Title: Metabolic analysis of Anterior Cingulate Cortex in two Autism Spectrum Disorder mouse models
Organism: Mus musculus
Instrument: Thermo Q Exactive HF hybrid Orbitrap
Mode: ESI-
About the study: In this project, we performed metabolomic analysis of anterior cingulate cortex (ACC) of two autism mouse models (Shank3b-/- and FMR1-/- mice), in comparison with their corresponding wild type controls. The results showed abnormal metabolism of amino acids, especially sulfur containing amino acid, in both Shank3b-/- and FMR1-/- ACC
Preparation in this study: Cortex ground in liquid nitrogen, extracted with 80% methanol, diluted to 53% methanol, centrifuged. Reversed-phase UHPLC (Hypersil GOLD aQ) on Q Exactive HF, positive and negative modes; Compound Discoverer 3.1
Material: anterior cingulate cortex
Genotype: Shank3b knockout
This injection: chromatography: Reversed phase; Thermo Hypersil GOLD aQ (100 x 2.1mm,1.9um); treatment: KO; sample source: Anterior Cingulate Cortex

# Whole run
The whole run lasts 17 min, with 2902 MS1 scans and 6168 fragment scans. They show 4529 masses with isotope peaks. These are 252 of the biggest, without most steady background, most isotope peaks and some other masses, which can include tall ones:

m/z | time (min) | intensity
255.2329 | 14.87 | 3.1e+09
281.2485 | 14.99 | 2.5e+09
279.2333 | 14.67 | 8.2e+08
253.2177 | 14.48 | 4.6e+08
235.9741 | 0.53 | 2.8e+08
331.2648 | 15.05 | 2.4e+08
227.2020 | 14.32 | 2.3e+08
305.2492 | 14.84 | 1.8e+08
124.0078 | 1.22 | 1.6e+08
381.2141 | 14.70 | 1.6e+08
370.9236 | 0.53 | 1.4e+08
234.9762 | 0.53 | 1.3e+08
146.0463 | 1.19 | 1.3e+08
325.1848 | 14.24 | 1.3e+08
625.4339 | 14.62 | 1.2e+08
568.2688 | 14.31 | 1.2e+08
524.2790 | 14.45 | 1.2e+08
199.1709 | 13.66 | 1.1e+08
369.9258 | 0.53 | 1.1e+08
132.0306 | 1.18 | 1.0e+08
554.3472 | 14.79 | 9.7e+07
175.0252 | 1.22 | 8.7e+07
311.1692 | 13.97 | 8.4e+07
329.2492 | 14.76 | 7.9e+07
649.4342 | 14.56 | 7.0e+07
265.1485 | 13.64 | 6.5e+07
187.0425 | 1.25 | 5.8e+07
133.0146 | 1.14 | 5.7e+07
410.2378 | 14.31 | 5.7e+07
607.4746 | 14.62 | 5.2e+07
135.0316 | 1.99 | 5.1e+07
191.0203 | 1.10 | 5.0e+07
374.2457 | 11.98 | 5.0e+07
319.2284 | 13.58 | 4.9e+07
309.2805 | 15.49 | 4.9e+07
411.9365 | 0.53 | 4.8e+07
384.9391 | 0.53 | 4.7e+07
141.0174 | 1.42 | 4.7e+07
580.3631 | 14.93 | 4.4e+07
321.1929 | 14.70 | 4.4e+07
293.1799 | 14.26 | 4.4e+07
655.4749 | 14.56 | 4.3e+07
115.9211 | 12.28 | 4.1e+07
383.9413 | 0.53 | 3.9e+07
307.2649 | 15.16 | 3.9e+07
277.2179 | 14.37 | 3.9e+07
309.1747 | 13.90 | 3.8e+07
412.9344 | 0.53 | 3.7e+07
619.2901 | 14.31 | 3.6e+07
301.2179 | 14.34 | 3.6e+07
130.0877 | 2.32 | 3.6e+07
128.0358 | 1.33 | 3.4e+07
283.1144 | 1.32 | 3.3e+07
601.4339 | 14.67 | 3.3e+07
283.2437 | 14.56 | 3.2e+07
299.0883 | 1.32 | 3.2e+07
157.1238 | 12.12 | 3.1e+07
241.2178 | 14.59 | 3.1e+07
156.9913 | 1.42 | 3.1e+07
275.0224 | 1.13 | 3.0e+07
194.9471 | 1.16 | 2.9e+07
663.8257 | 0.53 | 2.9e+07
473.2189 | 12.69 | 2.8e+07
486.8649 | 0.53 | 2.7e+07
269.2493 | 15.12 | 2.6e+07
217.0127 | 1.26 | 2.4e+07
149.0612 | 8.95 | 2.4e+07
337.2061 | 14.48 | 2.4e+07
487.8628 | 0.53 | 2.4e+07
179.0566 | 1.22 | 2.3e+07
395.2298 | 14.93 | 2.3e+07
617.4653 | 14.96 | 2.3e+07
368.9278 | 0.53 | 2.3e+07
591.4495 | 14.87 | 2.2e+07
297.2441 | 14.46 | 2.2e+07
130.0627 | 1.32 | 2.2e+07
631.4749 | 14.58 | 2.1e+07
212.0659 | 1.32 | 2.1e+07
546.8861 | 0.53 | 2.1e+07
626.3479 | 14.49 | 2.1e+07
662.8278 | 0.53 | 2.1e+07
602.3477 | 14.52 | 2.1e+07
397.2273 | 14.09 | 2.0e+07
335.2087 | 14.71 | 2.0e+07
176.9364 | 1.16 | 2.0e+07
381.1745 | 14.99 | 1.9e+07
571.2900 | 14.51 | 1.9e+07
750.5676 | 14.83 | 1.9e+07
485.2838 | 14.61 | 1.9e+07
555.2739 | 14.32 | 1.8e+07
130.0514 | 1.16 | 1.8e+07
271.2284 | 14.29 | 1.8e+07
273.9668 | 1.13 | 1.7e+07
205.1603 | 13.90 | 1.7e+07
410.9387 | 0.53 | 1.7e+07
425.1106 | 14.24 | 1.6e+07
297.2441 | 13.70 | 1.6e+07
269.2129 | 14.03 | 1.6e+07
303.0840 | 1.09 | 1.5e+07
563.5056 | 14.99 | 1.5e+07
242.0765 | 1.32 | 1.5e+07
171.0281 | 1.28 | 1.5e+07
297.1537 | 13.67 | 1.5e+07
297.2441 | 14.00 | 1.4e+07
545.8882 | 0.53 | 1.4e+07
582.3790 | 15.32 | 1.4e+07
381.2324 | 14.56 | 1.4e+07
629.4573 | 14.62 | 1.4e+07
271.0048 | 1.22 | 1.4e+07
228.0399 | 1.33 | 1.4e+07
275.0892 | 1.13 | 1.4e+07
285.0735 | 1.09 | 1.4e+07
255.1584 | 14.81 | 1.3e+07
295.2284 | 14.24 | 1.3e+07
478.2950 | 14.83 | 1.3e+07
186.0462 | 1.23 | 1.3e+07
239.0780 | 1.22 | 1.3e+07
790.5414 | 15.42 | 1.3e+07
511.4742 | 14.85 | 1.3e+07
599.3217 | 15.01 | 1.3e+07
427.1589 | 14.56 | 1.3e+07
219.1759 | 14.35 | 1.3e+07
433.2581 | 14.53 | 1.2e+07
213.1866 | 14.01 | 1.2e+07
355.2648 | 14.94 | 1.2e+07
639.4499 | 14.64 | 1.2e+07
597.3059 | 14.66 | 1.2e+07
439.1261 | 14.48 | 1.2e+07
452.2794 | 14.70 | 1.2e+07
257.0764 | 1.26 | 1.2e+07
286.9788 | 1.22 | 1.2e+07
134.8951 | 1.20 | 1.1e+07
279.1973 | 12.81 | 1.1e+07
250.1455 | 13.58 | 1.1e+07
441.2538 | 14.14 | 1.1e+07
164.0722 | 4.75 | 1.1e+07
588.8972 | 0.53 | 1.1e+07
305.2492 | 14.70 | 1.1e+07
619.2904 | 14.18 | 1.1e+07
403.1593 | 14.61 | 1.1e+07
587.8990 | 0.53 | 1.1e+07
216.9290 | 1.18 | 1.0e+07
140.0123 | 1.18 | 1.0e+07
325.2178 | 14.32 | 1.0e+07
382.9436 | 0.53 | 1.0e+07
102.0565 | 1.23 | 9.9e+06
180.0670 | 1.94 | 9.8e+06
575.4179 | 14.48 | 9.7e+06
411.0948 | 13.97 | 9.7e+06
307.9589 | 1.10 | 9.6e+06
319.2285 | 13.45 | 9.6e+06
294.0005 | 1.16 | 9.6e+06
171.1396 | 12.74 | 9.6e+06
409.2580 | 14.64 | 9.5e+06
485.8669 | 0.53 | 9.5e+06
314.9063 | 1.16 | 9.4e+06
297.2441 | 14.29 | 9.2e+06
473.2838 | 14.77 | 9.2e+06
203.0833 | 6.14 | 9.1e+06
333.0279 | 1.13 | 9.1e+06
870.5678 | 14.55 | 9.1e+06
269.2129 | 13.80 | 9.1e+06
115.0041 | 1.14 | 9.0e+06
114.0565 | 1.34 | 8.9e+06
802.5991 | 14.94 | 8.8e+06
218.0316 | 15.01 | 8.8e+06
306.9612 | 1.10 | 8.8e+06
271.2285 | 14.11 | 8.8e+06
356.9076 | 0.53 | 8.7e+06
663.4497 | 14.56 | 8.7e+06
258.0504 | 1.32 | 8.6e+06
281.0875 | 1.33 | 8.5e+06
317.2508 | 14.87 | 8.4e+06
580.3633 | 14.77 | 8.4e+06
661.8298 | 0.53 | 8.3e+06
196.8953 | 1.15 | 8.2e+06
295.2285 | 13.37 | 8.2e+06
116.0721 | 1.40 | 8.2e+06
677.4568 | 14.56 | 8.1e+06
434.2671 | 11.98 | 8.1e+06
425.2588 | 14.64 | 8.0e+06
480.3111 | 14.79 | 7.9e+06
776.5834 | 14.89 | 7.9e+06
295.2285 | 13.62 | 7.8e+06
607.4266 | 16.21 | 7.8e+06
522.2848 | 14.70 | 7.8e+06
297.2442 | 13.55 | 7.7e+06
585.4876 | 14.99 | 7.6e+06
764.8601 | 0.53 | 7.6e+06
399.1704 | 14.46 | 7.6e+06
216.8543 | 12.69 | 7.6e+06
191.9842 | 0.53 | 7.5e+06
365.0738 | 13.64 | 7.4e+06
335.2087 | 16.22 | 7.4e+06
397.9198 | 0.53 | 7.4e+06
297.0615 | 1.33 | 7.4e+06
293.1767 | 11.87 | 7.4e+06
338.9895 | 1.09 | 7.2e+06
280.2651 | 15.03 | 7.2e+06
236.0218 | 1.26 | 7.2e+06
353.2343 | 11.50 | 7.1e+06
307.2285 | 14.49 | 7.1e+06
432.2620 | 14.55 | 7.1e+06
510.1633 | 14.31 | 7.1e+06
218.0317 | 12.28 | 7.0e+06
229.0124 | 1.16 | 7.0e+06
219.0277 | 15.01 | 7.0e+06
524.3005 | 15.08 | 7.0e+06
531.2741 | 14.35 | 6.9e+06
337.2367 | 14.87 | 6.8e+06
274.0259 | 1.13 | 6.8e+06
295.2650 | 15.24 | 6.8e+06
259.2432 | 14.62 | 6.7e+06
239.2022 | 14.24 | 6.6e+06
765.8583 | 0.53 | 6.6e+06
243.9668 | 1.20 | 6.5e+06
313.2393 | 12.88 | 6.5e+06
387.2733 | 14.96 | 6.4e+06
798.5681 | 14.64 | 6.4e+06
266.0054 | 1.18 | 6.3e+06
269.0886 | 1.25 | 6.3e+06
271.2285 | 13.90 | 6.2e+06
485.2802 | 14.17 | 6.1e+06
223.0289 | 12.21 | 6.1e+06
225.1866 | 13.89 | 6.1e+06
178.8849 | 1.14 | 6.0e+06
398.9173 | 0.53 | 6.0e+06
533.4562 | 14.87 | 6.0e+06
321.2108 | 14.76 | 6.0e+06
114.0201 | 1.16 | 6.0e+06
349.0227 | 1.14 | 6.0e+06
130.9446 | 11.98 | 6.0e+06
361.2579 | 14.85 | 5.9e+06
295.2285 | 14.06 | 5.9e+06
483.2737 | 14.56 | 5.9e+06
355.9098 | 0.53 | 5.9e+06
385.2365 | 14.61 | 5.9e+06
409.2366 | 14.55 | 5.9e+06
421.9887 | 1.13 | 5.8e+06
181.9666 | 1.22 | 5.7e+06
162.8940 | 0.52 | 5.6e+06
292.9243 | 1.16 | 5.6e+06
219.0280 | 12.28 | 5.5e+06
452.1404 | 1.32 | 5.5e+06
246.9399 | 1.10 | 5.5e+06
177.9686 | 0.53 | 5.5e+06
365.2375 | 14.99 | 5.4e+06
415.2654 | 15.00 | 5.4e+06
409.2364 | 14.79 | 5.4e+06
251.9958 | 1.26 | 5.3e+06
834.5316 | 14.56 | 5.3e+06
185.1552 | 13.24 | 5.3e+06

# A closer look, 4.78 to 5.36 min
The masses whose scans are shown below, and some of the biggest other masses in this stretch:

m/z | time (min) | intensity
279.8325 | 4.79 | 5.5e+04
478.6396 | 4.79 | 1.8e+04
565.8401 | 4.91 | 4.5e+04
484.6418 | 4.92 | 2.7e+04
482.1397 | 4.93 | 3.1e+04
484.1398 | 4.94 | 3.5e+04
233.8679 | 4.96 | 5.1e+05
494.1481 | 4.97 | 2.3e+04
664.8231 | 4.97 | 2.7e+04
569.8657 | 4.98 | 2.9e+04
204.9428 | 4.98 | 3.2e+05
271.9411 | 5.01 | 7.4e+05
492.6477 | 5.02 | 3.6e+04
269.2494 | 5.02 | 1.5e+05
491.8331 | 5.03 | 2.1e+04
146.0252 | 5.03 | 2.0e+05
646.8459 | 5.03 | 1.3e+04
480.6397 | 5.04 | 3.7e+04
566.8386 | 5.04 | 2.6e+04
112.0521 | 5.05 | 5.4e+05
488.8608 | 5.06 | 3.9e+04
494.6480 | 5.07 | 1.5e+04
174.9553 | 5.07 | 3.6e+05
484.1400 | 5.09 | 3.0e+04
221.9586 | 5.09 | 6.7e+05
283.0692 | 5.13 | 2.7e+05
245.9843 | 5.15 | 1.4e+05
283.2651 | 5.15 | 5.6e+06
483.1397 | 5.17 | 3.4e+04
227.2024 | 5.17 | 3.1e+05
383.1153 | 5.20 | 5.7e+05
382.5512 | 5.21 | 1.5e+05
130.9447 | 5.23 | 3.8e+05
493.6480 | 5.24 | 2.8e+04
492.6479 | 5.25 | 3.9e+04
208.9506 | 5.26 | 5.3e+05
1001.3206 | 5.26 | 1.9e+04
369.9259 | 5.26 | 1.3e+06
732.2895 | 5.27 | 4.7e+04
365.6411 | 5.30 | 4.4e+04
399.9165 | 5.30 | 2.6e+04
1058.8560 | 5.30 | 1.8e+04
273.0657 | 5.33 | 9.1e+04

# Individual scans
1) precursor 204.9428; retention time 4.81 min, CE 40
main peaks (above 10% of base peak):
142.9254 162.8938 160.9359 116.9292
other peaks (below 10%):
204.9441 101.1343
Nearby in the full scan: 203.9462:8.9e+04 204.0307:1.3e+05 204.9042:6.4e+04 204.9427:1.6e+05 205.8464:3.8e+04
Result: Likely inorganic or metal-containing ion.

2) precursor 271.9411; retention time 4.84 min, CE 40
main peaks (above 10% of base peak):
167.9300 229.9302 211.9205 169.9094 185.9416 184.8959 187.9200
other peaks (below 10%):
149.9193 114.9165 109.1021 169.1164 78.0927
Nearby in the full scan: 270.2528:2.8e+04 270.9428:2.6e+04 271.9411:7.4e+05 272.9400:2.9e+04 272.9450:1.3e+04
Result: Likely inorganic or metal-containing ion.

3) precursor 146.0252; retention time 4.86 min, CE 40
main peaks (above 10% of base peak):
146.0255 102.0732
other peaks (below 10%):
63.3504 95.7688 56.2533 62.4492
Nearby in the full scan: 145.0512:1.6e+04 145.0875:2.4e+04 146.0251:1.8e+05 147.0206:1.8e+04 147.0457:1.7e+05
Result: Ion formula probably C8H4NO2-. A better scan would help confirm this.

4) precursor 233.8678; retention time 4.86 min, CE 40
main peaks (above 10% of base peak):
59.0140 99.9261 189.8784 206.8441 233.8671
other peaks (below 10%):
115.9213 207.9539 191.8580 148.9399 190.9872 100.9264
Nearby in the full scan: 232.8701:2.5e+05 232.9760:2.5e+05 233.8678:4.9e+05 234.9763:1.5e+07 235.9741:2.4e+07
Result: Likely inorganic or metal-containing ion.

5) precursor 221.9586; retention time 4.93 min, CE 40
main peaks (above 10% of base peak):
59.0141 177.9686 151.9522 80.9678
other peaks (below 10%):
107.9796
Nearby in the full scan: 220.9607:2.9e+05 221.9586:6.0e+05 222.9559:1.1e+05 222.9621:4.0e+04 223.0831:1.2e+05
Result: Neutral losses: CO2 to 177.9686. Formula: undetermined. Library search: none.

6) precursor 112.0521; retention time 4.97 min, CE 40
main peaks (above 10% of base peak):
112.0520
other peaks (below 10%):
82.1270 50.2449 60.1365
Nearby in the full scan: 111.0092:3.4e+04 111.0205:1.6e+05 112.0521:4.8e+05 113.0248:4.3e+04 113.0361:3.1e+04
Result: Ion formula probably C4H6N3O-. A better scan would help confirm this.

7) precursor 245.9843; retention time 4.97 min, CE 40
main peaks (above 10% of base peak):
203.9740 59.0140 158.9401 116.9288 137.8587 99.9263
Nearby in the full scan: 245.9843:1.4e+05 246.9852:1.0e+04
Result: Likely inorganic or metal-containing ion.

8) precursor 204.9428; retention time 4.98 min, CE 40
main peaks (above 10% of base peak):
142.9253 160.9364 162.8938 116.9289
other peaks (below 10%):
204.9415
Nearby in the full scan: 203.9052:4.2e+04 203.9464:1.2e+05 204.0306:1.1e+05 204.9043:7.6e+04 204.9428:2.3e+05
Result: Likely inorganic or metal-containing ion.

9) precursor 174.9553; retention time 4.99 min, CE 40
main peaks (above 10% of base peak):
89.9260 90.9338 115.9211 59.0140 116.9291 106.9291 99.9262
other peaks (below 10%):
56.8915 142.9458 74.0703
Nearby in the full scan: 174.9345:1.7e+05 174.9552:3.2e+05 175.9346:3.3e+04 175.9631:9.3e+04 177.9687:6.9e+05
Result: Likely inorganic or metal-containing ion.

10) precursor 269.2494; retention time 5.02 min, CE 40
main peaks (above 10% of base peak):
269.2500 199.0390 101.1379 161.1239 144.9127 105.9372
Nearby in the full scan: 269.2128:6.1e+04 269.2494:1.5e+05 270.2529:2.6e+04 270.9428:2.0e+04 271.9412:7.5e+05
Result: Ion formula C17H33O2-; adduct and structure open.

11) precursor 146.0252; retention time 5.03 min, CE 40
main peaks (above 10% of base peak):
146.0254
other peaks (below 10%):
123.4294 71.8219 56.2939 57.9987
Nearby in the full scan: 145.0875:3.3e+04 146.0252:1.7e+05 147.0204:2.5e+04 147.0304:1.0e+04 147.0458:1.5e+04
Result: Ion formula probably C8H4NO2-. A better scan would help confirm this.

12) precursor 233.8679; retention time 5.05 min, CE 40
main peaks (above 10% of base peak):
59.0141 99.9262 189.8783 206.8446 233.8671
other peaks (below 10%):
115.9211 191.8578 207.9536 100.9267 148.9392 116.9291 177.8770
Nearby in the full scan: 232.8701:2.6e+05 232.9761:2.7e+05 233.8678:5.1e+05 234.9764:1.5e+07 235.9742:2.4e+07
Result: Likely inorganic or metal-containing ion.

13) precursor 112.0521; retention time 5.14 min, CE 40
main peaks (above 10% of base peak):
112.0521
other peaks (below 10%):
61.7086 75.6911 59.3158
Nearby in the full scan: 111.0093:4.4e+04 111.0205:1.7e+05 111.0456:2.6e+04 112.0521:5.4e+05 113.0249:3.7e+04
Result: Ion formula probably C4H6N3O-. A better scan would help confirm this.

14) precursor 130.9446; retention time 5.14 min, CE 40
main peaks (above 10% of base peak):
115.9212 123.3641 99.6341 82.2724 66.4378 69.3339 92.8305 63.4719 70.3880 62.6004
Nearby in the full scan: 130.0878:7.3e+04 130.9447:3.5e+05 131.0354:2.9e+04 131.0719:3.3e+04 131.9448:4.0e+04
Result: Likely inorganic or metal-containing ion. A better scan would help confirm this.

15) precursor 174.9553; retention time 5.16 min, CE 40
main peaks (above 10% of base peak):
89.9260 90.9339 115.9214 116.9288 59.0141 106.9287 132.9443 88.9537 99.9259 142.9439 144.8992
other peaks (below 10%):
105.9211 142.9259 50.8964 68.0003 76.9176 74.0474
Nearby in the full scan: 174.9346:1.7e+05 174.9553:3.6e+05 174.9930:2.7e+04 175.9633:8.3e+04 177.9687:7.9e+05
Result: Likely inorganic or metal-containing ion.

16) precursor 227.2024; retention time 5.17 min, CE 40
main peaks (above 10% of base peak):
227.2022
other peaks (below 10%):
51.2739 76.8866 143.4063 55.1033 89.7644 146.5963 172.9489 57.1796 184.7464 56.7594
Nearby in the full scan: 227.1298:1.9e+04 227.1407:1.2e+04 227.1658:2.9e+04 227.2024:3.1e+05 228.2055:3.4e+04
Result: Ion formula probably C14H27O2-. A better scan would help confirm this.

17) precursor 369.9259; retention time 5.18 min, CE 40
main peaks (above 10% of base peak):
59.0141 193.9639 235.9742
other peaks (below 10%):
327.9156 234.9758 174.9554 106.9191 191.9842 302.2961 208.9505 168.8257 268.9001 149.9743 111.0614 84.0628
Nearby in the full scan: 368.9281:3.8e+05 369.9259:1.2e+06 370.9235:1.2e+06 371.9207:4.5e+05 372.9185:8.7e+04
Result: Likely inorganic or metal-containing ion.

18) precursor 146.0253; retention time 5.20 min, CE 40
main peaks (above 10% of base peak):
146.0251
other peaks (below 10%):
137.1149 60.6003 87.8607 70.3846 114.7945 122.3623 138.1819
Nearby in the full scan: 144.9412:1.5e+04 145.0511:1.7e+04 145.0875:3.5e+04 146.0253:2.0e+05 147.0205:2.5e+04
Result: Ion formula probably C8H4NO2-. A better scan would help confirm this.

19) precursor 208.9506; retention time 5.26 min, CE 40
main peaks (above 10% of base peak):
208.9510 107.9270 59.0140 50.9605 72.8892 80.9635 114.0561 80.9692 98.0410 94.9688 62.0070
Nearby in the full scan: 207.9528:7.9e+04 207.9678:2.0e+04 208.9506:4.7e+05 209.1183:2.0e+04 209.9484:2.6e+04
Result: Likely inorganic or metal-containing ion. A better scan would help confirm this.

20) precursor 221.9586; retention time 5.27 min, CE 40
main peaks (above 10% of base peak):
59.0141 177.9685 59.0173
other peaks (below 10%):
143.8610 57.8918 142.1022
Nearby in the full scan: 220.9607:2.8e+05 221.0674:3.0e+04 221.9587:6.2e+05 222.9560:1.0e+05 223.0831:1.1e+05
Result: Neutral losses: CO2 to 177.9685. Formula: undetermined. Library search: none.

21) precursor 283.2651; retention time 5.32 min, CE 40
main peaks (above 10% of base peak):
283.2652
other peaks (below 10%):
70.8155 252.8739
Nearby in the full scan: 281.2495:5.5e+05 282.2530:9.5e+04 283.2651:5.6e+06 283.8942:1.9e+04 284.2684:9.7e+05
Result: Ion formula C18H35O2-; adduct and structure open. A better scan would help confirm this.

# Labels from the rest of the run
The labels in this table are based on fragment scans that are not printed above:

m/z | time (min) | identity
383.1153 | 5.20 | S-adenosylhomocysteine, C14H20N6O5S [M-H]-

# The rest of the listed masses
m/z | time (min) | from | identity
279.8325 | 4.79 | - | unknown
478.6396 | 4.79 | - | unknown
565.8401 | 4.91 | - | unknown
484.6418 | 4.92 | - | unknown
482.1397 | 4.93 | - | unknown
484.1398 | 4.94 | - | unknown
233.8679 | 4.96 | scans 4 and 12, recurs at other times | probably an inorganic or metal-containing ion (perhaps background, or a peak's tail)
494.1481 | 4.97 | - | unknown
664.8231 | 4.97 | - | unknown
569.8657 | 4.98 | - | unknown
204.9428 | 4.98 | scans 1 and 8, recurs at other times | probably an inorganic or metal-containing ion (perhaps background, or a peak's tail)
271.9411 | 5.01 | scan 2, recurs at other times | probably an inorganic or metal-containing ion (perhaps background, or a peak's tail)
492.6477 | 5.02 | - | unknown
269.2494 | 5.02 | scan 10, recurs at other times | probably C17H33O2- (perhaps background, or a peak's tail)
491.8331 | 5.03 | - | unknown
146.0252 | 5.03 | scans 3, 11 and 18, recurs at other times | tentatively C8H4NO2- (perhaps background, or a peak's tail)
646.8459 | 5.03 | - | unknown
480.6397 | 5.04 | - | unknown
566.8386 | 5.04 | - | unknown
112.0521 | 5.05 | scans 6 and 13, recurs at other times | tentatively C4H6N3O- (perhaps background, or a peak's tail)
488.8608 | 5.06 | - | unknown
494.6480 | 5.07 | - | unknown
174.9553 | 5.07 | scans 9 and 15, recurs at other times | probably an inorganic or metal-containing ion (perhaps background, or a peak's tail)
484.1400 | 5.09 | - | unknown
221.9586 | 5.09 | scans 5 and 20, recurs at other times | unknown (perhaps background, or a peak's tail)
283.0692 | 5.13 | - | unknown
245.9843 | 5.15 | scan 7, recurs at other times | probably an inorganic or metal-containing ion (perhaps background, or a peak's tail)
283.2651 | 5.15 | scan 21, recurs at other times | probably C18H35O2- (perhaps background, or a peak's tail)
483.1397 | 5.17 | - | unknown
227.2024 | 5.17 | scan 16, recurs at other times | tentatively C14H27O2- (perhaps background, or a peak's tail)
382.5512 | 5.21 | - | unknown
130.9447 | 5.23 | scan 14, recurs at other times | probably an inorganic or metal-containing ion (perhaps background, or a peak's tail)
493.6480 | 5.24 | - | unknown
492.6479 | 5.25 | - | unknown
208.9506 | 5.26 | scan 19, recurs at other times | probably an inorganic or metal-containing ion (perhaps background, or a peak's tail)
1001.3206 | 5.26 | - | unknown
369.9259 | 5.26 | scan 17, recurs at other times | probably an inorganic or metal-containing ion (perhaps background, or a peak's tail)
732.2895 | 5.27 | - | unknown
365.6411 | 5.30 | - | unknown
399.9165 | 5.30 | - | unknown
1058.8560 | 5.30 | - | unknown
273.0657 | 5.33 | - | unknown